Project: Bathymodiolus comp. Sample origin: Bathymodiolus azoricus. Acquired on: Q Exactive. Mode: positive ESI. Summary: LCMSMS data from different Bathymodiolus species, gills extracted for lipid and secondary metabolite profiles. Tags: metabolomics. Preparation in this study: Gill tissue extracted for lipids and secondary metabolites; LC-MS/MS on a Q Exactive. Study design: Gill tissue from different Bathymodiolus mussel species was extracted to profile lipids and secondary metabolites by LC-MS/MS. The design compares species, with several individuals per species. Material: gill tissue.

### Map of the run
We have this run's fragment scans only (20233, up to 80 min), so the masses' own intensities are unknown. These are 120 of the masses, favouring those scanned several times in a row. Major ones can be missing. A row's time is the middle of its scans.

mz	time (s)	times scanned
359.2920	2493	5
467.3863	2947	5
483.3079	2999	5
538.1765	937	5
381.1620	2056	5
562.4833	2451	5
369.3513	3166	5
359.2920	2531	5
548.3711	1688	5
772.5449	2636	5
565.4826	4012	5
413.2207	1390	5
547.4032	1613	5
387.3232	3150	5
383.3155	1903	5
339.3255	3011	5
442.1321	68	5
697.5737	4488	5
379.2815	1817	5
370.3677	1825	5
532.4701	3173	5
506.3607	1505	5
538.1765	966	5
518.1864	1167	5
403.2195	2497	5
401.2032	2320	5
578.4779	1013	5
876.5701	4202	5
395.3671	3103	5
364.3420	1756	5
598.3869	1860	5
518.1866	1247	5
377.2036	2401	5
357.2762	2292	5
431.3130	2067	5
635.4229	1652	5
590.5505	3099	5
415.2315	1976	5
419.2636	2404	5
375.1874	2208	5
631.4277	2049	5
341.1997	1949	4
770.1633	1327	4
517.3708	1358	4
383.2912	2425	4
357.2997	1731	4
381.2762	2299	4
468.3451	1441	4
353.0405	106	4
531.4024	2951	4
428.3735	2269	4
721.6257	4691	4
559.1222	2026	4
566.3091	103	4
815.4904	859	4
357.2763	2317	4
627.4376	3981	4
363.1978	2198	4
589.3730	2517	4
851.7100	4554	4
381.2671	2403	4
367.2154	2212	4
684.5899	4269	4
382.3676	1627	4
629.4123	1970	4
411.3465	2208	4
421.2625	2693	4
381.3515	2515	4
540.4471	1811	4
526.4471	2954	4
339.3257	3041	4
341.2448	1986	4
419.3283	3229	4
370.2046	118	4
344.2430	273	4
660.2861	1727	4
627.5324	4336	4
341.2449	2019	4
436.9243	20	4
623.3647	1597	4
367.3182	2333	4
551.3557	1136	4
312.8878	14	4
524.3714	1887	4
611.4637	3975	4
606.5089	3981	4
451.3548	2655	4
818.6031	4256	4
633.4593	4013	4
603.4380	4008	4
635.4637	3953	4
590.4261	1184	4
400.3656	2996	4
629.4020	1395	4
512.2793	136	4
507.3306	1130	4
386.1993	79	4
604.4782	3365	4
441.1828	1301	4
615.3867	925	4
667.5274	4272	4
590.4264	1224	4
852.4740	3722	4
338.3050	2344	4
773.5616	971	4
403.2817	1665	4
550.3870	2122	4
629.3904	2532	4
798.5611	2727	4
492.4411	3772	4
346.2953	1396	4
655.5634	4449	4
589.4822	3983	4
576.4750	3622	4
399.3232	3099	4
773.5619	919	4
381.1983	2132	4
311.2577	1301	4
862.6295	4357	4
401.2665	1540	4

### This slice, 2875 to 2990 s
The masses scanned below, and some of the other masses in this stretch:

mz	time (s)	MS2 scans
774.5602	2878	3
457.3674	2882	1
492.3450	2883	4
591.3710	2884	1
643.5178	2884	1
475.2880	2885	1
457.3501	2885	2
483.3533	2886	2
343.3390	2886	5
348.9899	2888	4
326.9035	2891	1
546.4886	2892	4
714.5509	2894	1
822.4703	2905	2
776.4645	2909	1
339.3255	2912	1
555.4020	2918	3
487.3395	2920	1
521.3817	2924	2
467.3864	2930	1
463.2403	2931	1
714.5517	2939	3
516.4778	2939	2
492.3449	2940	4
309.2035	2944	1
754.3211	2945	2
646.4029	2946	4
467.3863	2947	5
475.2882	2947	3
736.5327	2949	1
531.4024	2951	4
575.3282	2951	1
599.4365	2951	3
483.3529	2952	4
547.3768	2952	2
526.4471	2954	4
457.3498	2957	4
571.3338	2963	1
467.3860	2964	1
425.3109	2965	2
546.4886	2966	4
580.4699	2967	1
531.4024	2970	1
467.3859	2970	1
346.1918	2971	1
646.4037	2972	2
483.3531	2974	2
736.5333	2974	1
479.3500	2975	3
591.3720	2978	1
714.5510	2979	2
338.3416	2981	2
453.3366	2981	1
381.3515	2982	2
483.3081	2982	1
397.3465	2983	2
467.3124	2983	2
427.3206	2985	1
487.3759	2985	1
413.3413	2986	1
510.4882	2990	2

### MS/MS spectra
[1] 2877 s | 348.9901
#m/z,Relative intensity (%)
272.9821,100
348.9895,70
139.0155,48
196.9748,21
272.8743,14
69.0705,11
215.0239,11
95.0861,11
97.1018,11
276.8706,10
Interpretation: Likely Tris(1-chloro-2-propyl)phosphate, CC(CCl)OP(=O)(OC(C)CCl)OC(C)CCl or a close isomer (C9H18Cl3O4P, [M+Na]+). Likely class: Organic phosphoric acids and derivatives.
Ranked candidates for C9H18Cl3O4P [M+Na]+: Tris(1-chloro-2-propyl)phosphate, CC(CCl)OP(=O)(OC(C)CCl)OC(C)CCl 0.29; Tris(3-chloropropyl) phosphate, O=P(OCCCCl)(OCCCCl)OCCCCl 0.05; bis(1-chloropropan-2-yl) 2-chloropropyl phosphate, CC(Cl)COP(=O)(OC(C)CCl)OC(C)CCl 0.04; Tris(2-chloropropyl) phosphate, CC(Cl)COP(=O)(OCC(C)Cl)OCC(C)Cl 0.03; not listed 0.59

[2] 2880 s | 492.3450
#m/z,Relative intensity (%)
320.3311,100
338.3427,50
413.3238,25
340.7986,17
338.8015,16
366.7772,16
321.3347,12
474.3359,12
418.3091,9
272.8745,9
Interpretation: Probably LPE O-20:2, C25H50NO6P, as [M+H]+.

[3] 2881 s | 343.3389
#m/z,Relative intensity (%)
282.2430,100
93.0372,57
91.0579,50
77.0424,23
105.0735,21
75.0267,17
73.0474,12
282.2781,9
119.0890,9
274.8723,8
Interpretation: Not annotated.

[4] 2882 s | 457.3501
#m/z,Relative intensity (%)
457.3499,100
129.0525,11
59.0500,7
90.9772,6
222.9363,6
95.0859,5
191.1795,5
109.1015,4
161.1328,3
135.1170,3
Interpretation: Fragments with one fitting formula: 161.1328 C12H17+, 135.1170 C10H15+, 109.1015 C8H13+, 95.0859 C7H11+.

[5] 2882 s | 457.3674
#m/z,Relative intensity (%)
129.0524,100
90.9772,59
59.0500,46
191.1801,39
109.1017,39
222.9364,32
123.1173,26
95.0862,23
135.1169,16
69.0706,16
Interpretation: Likely formula C30H48O3 ([M+H]+, ion C30H49O3+). Likely class: Prenol lipids.
Ranked candidates for C30H48O3 [M+H]+: Oleanolic acid, CC1(C)CCC2(C(=O)O)CCC3(C)C(=CCC4C5(C)CCC(O)C(C)(C)C5CCC43C)C2C1 0.12; Dulcioic acid, CC1C(C(=O)O)CCC2(C)CCC3(C)C(=CCC4C5(C)CCC(O)C(C)(C)C5CCC43C)C12 0.06; Oleanolic Acid (Caryophyllin), CC1(C)CC(C(=O)O)C2CCC3(C)C(=CCC4C5(C)CCC(O)C(C)(C)C5CCC43C)C2C1 0.06; Katonic acid, CC1(C(=O)O)CCC2(C)CCC3(C)C(=CCC4C5(C)CCC(O)C(C)(C)C5CCC43C)C2C1 0.05; Ursolic acid (Malol), CC1CC(C(=O)O)C2CCC3(C)C(=CCC4C5(C)CCC(O)C(C)(C)C5CCC43C)C2C1C 0.05; not listed 0.66

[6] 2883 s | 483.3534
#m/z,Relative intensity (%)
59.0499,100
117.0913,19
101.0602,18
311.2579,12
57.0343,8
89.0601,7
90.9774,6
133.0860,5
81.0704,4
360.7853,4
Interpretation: Likely PPG (8), CC(O)COC(C)COC(C)COC(C)COC(C)COC(C)COC(C)COC(C)CO or a close isomer (C24H50O9, [M+H]+). Likely class: Organooxygen compounds.
Ranked candidates for C24H50O9 [M+H]+: PPG (8), CC(O)COC(C)COC(C)COC(C)COC(C)COC(C)COC(C)COC(C)CO 0.23; CC(O)COC(C)COC(C)COC(C)COCC(C)OCC(C)OCC(C)OCC(C)O 0.13; not listed 0.64

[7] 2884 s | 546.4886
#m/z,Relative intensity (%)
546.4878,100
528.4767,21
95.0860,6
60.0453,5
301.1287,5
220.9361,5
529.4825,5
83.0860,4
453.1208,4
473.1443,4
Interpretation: Tentative composition C35H64NO3+.

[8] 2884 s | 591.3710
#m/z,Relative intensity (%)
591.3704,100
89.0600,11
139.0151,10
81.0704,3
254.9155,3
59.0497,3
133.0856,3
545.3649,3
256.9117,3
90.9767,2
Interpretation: Fragments with one fitting formula: 89.0600 C4H9O2+, 81.0704 C6H9+, 59.0497 C3H7O+. Possible markers: 89.0600 (polyethylene glycol unit).

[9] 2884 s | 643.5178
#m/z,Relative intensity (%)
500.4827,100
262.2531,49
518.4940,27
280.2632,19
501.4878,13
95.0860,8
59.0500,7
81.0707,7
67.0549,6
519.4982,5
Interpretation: [M+H]+ of C36H71N2O5P; a weak lead is CCCCCCCCCC=CCCC=CC(O)C(COP(=O)(O)CCN)NC(=O)CCCCCCCCCCCCCCC or something close to it. Likely class: Sphingolipids.
Ranked candidates for C36H71N2O5P [M+H]+: CCCCCCCCCC=CCCC=CC(O)C(COP(=O)(O)CCN)NC(=O)CCCCCCCCCCCCCCC 0.38; not listed 0.62

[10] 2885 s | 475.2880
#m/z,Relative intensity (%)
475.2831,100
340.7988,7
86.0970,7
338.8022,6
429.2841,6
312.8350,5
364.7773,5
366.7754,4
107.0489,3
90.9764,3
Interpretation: Mass differences fit CH2O2 to 429.2841. Fragments with one fitting formula: 86.0970 C5H12N+. Possible markers: 86.0970 (leucine or isoleucine immonium).

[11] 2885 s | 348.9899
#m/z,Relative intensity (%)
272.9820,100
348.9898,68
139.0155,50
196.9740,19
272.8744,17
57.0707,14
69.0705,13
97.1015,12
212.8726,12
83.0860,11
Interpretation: Likely Tris(1-chloro-2-propyl)phosphate, CC(CCl)OP(=O)(OC(C)CCl)OC(C)CCl or a close isomer (C9H18Cl3O4P, [M+Na]+). Likely class: Organic phosphoric acids and derivatives.
Ranked candidates for C9H18Cl3O4P [M+Na]+: Tris(1-chloro-2-propyl)phosphate, CC(CCl)OP(=O)(OC(C)CCl)OC(C)CCl 0.25; bis(1-chloropropan-2-yl) 2-chloropropyl phosphate, CC(Cl)COP(=O)(OC(C)CCl)OC(C)CCl 0.06; Tris(2-chloropropyl) phosphate, CC(Cl)COP(=O)(OCC(C)Cl)OCC(C)Cl 0.06; Tris(3-chloropropyl) phosphate, O=P(OCCCCl)(OCCCCl)OCCCCl 0.05; not listed 0.58

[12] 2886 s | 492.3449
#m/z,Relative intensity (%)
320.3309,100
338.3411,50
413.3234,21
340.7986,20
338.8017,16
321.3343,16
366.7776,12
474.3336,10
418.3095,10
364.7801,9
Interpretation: Probably LPE O-20:2, C25H50NO6P, as [M+H]+.

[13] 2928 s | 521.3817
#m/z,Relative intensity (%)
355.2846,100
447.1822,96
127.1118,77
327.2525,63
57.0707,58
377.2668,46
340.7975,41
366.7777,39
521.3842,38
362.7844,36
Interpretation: Likely formula C29H54O6 ([M+Na]+, ion C29H54NaO6+).

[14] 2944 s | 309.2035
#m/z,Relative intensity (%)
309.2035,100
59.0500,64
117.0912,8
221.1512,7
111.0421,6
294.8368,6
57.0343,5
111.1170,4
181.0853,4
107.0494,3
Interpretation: [M+Na]+ of C16H30O4; a weak lead is 2,2,4-Trimethyl-1,3-pentadienol diisobutyrate, CC(C)C(=O)OCC(C)(C)C(OC(=O)C(C)C)C(C)C or something close to it.
Ranked candidates for C16H30O4 [M+Na]+: 2,2,4-Trimethyl-1,3-pentadienol diisobutyrate, CC(C)C(=O)OCC(C)(C)C(OC(=O)C(C)C)C(C)C 0.30; not listed 0.70

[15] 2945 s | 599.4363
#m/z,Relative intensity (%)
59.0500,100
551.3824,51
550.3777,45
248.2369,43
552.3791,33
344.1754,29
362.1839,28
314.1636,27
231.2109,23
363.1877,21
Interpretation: Likely PPG (10), CC(O)COC(C)COC(C)COC(C)COC(C)COC(C)COC(C)COC(C)COC(C)COC(C)CO or a close isomer (C30H62O11, [M+H]+).

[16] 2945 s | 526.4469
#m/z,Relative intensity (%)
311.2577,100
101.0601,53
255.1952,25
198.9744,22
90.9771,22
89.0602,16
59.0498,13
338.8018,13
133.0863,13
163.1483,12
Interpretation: diacylglycerol; DG 12:1_16:1; C31H56O5; [M+NH4]+. Double-bond positions are not determined.

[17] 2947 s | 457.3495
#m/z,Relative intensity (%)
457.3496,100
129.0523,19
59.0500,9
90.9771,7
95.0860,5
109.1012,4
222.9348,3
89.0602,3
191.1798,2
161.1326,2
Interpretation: Fragments with one fitting formula: 161.1326 C12H17+, 109.1012 C8H13+, 95.0860 C7H11+, 89.0602 C4H9O2+. Possible markers: 89.0602 (polyethylene glycol unit).

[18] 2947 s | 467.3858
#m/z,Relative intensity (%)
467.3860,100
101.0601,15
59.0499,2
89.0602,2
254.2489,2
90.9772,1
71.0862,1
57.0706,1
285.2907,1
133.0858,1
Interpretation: Likely formula C30H52O2 ([M+Na]+, ion C30H52NaO2+). This ion alone may not settle the call.

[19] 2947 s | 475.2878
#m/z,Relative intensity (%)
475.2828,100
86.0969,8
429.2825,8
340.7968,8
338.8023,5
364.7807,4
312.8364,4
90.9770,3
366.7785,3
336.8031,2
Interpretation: Mass differences fit CH2O2 to 429.2825. Fragments with one fitting formula: 86.0969 C5H12N+. Possible markers: 86.0969 (leucine or isoleucine immonium).

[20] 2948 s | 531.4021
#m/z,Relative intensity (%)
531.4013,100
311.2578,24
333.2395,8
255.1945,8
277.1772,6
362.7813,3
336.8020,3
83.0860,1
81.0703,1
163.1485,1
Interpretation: Comes out with scan 16, and the two masses fit one molecule, C31H56O5, as [M+NH4]+ there and [M+Na]+ here. So this ion is probably C31H56NaO5+.

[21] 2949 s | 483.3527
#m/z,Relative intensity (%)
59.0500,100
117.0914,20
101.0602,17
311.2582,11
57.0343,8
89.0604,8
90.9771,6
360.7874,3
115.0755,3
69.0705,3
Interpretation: Likely PPG (8), CC(O)COC(C)COC(C)COC(C)COC(C)COC(C)COC(C)COC(C)CO or a close isomer (C24H50O9, [M+H]+). Likely class: Organooxygen compounds.
Ranked candidates for C24H50O9 [M+H]+: PPG (8), CC(O)COC(C)COC(C)COC(C)COC(C)COC(C)COC(C)COC(C)CO 0.23; CC(O)COC(C)COC(C)COC(C)COCC(C)OCC(C)OCC(C)OCC(C)O 0.13; not listed 0.64

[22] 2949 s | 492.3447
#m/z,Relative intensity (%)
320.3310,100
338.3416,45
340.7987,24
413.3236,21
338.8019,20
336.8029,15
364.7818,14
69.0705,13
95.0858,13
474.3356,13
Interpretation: Probably LPE O-20:2, C25H50NO6P, as [M+H]+.

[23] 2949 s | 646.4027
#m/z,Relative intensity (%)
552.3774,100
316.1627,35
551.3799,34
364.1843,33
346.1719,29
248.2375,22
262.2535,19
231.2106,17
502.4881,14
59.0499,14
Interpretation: Fragments with one fitting formula: 59.0499 C3H7O+.

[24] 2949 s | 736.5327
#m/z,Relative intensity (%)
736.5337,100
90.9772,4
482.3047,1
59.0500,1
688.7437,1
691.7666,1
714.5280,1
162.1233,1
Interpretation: Ion formula C40H75NNaO9+; adduct and structure open. This ion alone may not settle the call.

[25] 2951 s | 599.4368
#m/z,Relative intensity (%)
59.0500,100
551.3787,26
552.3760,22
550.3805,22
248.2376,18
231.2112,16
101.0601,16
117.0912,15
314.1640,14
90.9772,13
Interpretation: Likely PPG (10), CC(O)COC(C)COC(C)COC(C)COC(C)COC(C)COC(C)COC(C)COC(C)COC(C)CO or a close isomer (C30H62O11, [M+H]+). Likely class: Organooxygen compounds.
Ranked candidates for C30H62O11 [M+H]+: PPG (10), CC(O)COC(C)COC(C)COC(C)COC(C)COC(C)COC(C)COC(C)COC(C)COC(C)CO 0.13; not listed 0.87

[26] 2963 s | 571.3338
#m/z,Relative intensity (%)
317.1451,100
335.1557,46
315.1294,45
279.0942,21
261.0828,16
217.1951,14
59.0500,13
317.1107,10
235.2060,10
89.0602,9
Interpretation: Fragments with one fitting formula: 89.0602 C4H9O2+.

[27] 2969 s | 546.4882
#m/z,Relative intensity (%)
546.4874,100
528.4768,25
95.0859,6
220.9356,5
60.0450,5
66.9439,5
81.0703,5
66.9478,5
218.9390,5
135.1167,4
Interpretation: Tentative composition C35H64NO3+.

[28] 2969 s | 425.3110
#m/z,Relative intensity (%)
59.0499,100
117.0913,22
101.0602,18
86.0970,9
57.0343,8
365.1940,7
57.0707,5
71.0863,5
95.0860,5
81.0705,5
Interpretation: PPG (7), CC(O)COC(C)COC(C)COC(C)COC(C)COC(C)COC(C)CO or a close isomer (C21H44O8, [M+H]+). Likely class: Organooxygen compounds.
Ranked candidates for C21H44O8 [M+H]+: PPG (7), CC(O)COC(C)COC(C)COC(C)COC(C)COC(C)COC(C)CO 0.47; not listed 0.53

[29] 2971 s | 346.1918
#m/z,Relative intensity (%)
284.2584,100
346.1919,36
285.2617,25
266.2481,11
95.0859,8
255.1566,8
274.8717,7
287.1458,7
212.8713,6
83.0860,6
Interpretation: Fragments with one fitting formula: 95.0859 C7H11+, 83.0860 C6H11+.

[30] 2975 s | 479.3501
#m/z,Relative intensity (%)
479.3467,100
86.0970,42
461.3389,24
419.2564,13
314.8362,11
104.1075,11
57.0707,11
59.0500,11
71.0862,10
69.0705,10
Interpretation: Fragments with one fitting formula: 104.1075 C5H14NO+, 86.0970 C5H12N+, 71.0862 C5H11+, 69.0705 C5H9+. Possible markers: 104.1075 (choline).

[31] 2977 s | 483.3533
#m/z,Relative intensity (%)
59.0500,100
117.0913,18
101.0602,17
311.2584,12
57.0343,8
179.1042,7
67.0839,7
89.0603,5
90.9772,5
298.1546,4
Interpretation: PPG (8), CC(O)COC(C)COC(C)COC(C)COC(C)COC(C)COC(C)COC(C)CO or a close isomer (C24H50O9, [M+H]+). Likely class: Organooxygen compounds.
Ranked candidates for C24H50O9 [M+H]+: PPG (8), CC(O)COC(C)COC(C)COC(C)COC(C)COC(C)COC(C)COC(C)CO 0.43; not listed 0.57

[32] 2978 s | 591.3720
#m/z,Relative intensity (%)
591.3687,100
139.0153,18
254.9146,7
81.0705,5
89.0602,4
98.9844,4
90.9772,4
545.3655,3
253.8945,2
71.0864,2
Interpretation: Fragments with one fitting formula: 89.0602 C4H9O2+, 81.0705 C6H9+. Possible markers: 89.0602 (polyethylene glycol unit).

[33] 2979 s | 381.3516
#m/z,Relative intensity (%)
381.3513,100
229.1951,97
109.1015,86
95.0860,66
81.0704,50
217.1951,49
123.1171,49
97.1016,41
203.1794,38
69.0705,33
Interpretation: Ion formula C28H45+; adduct and structure open. Likely class: Steroids and steroid derivatives.

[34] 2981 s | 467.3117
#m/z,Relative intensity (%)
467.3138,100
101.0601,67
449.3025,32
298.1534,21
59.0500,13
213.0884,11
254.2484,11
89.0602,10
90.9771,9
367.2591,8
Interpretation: Ion C25H43N2O6+; neutral C25H42N2O6, RDBE 6; structure open.

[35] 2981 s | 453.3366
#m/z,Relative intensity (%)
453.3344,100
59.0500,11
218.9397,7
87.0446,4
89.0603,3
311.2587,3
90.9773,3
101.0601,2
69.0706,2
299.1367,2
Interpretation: Fragments with one fitting formula: 101.0601 C5H9O2+, 89.0603 C4H9O2+, 87.0446 C4H7O2+, 69.0706 C5H9+. Possible markers: 89.0603 (polyethylene glycol unit).

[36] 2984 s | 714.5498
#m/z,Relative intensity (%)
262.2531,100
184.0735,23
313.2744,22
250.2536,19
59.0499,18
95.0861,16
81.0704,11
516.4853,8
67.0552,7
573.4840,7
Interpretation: Tentatively the lipid HexCer 34:2;O3 (C40H75NO9, [M+H]+).

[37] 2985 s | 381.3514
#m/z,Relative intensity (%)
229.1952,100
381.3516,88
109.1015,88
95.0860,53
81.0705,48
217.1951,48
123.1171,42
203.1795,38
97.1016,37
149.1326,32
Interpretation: Ion formula C28H45+; adduct and structure open. Likely class: Steroids and steroid derivatives.

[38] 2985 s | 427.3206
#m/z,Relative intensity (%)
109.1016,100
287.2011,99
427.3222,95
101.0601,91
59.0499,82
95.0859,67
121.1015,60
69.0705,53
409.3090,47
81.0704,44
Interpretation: Ion formula C28H43O3+; adduct and structure open.

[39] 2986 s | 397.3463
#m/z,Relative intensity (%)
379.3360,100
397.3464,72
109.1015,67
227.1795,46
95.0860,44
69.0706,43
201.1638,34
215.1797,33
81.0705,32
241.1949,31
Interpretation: Ion formula C28H45O+; adduct and structure open. Likely class: Steroids and steroid derivatives.

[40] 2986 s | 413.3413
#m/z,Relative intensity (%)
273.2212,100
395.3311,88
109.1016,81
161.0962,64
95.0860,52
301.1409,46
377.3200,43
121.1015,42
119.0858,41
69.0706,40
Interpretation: Likely formula C28H44O2 ([M+H]+, ion C28H45O2+).
Ranked candidates for C28H44O2 [M+H]+: 1alpha-hydroxyvitamin D2, C=C1C(=CC=C2CCCC3(C)C2CCC3C(C)C=CC(C)C(C)C)CC(O)CC1O 0.09; 25-hydroxyvitamin D2, C=C1CCC(O)CC1=CC=C1CCCC2(C)C1CCC2C(C)C=CC(C)C(C)(C)O 0.08; CC1C(O)CCC2(C)C1CCC1(C)C3CCC4(C)CCC(C)(C)CC4C3=CC(=O)C12 0.05; C=C1CC(=C)C(O)CC1=CC=C1CCCC2(C)C1CCC2C(C)CCCC(C)(C)O 0.04; not listed 0.74

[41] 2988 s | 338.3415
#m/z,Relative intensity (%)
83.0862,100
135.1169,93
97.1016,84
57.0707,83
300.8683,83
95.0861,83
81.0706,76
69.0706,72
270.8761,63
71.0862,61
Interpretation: Ion formula C22H44NO+; adduct and structure open. Possibly formed in the source.

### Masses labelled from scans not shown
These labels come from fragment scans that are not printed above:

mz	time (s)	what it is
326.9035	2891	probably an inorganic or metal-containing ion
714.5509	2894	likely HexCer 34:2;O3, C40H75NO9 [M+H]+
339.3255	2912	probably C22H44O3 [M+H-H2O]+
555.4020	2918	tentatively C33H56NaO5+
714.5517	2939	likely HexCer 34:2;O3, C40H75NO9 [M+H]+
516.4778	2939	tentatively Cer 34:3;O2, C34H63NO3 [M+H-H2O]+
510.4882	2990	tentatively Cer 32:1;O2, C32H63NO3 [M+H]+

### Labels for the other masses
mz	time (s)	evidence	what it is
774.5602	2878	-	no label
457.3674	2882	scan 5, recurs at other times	probably C30H48O3 [M+H]+ (perhaps background, or a peak's tail)
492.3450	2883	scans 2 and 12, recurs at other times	likely LPE O-20:2, C25H50NO6P [M+H]+ (perhaps background, or a peak's tail)
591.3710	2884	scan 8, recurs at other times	no label (perhaps background, or a peak's tail)
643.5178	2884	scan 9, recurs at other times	tentatively CCCCCCCCCC=CCCC=CC(O)C(COP(=O)(O)CCN)NC(=O)CCCCCCCCCCCCCCC or an isomer, C36H71N2O5P [M+H]+ (perhaps background, or a peak's tail)
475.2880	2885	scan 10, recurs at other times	no label (perhaps background, or a peak's tail)
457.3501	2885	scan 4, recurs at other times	no label (perhaps background, or a peak's tail)
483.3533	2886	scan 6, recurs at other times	likely PPG (8) or an isomer, C24H50O9 [M+H]+, usually a lab contaminant (perhaps background, or a peak's tail)
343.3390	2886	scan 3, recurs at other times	no label (perhaps background, or a peak's tail)
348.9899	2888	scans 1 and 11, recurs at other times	likely Tris(1-chloro-2-propyl)phosphate or an isomer, C9H18Cl3O4P [M+Na]+, usually a lab contaminant (perhaps background, or a peak's tail)
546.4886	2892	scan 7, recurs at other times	tentatively C35H64NO3+ (perhaps background, or a peak's tail)
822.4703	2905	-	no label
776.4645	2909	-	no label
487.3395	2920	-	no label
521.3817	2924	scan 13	probably C29H54O6 [M+Na]+
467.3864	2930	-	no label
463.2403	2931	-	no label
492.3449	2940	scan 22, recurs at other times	likely LPE O-20:2, C25H50NO6P [M+H]+ (perhaps background, or a peak's tail)
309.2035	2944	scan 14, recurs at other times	tentatively 2,2,4-Trimethyl-1,3-pentadienol diisobutyrate or an isomer, C16H30O4 [M+Na]+, usually a lab contaminant (perhaps background, or a peak's tail)
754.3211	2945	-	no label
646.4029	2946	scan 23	no label
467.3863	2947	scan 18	probably C30H52O2 [M+Na]+
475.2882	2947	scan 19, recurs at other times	no label (perhaps background, or a peak's tail)
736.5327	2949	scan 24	probably C40H75NNaO9+
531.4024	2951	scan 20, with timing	probably [M+Na]+ of the molecule that gives 526.4471 (DG 12:1_16:1)
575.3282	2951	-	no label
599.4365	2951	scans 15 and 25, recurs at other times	likely PPG (10) or an isomer, C30H62O11 [M+H]+, usually a lab contaminant (perhaps background, or a peak's tail)
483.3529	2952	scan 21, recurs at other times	likely PPG (8) or an isomer, C24H50O9 [M+H]+, usually a lab contaminant (perhaps background, or a peak's tail)
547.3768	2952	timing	probably [M+K]+ of the molecule that gives 526.4471 (DG 12:1_16:1)
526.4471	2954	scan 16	DG 12:1_16:1, C31H56O5 [M+NH4]+
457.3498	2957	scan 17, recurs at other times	no label (perhaps background, or a peak's tail)
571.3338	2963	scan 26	no label
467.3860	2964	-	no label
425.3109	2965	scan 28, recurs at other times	PPG (7) or an isomer, C21H44O8 [M+H]+, usually a lab contaminant (perhaps background, or a peak's tail)
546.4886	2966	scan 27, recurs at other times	tentatively C35H64NO3+ (perhaps background, or a peak's tail)
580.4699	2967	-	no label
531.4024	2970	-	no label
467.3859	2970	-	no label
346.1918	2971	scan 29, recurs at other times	no label (perhaps background, or a peak's tail)
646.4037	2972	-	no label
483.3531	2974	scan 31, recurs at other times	PPG (8) or an isomer, C24H50O9 [M+H]+, usually a lab contaminant (perhaps background, or a peak's tail)
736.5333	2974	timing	probably [M+Na]+ of the molecule that gives 714.5510 (tentatively HexCer 34:2;O3)
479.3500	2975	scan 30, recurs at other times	no label (perhaps background, or a peak's tail)
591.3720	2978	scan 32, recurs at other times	no label (perhaps background, or a peak's tail)
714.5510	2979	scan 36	tentatively HexCer 34:2;O3, C40H75NO9 [M+H]+
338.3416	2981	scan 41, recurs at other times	C22H44NO+ (perhaps background, or a peak's tail)
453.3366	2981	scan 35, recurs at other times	no label (perhaps background, or a peak's tail)
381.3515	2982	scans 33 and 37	C28H45+
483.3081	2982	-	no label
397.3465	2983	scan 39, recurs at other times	C28H45O+ (perhaps background, or a peak's tail)
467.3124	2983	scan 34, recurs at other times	C25H43N2O6+ (perhaps background, or a peak's tail)
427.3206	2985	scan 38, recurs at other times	C28H43O3+ (perhaps background, or a peak's tail)
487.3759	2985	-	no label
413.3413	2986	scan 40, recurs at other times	probably C28H44O2 [M+H]+ (perhaps background, or a peak's tail)

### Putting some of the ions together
- At 2954 s, 3 masses probably come from one molecule, DG 12:1_16:1 (C31H56O5): 526.4471 [M+NH4]+, 531.4024 [M+Na]+ and 547.3768 [M+K]+.
- At 2979 s, 2 masses probably come from one molecule, tentatively HexCer 34:2;O3 (C40H75NO9): 714.5510 [M+H]+ and 736.5333 [M+Na]+.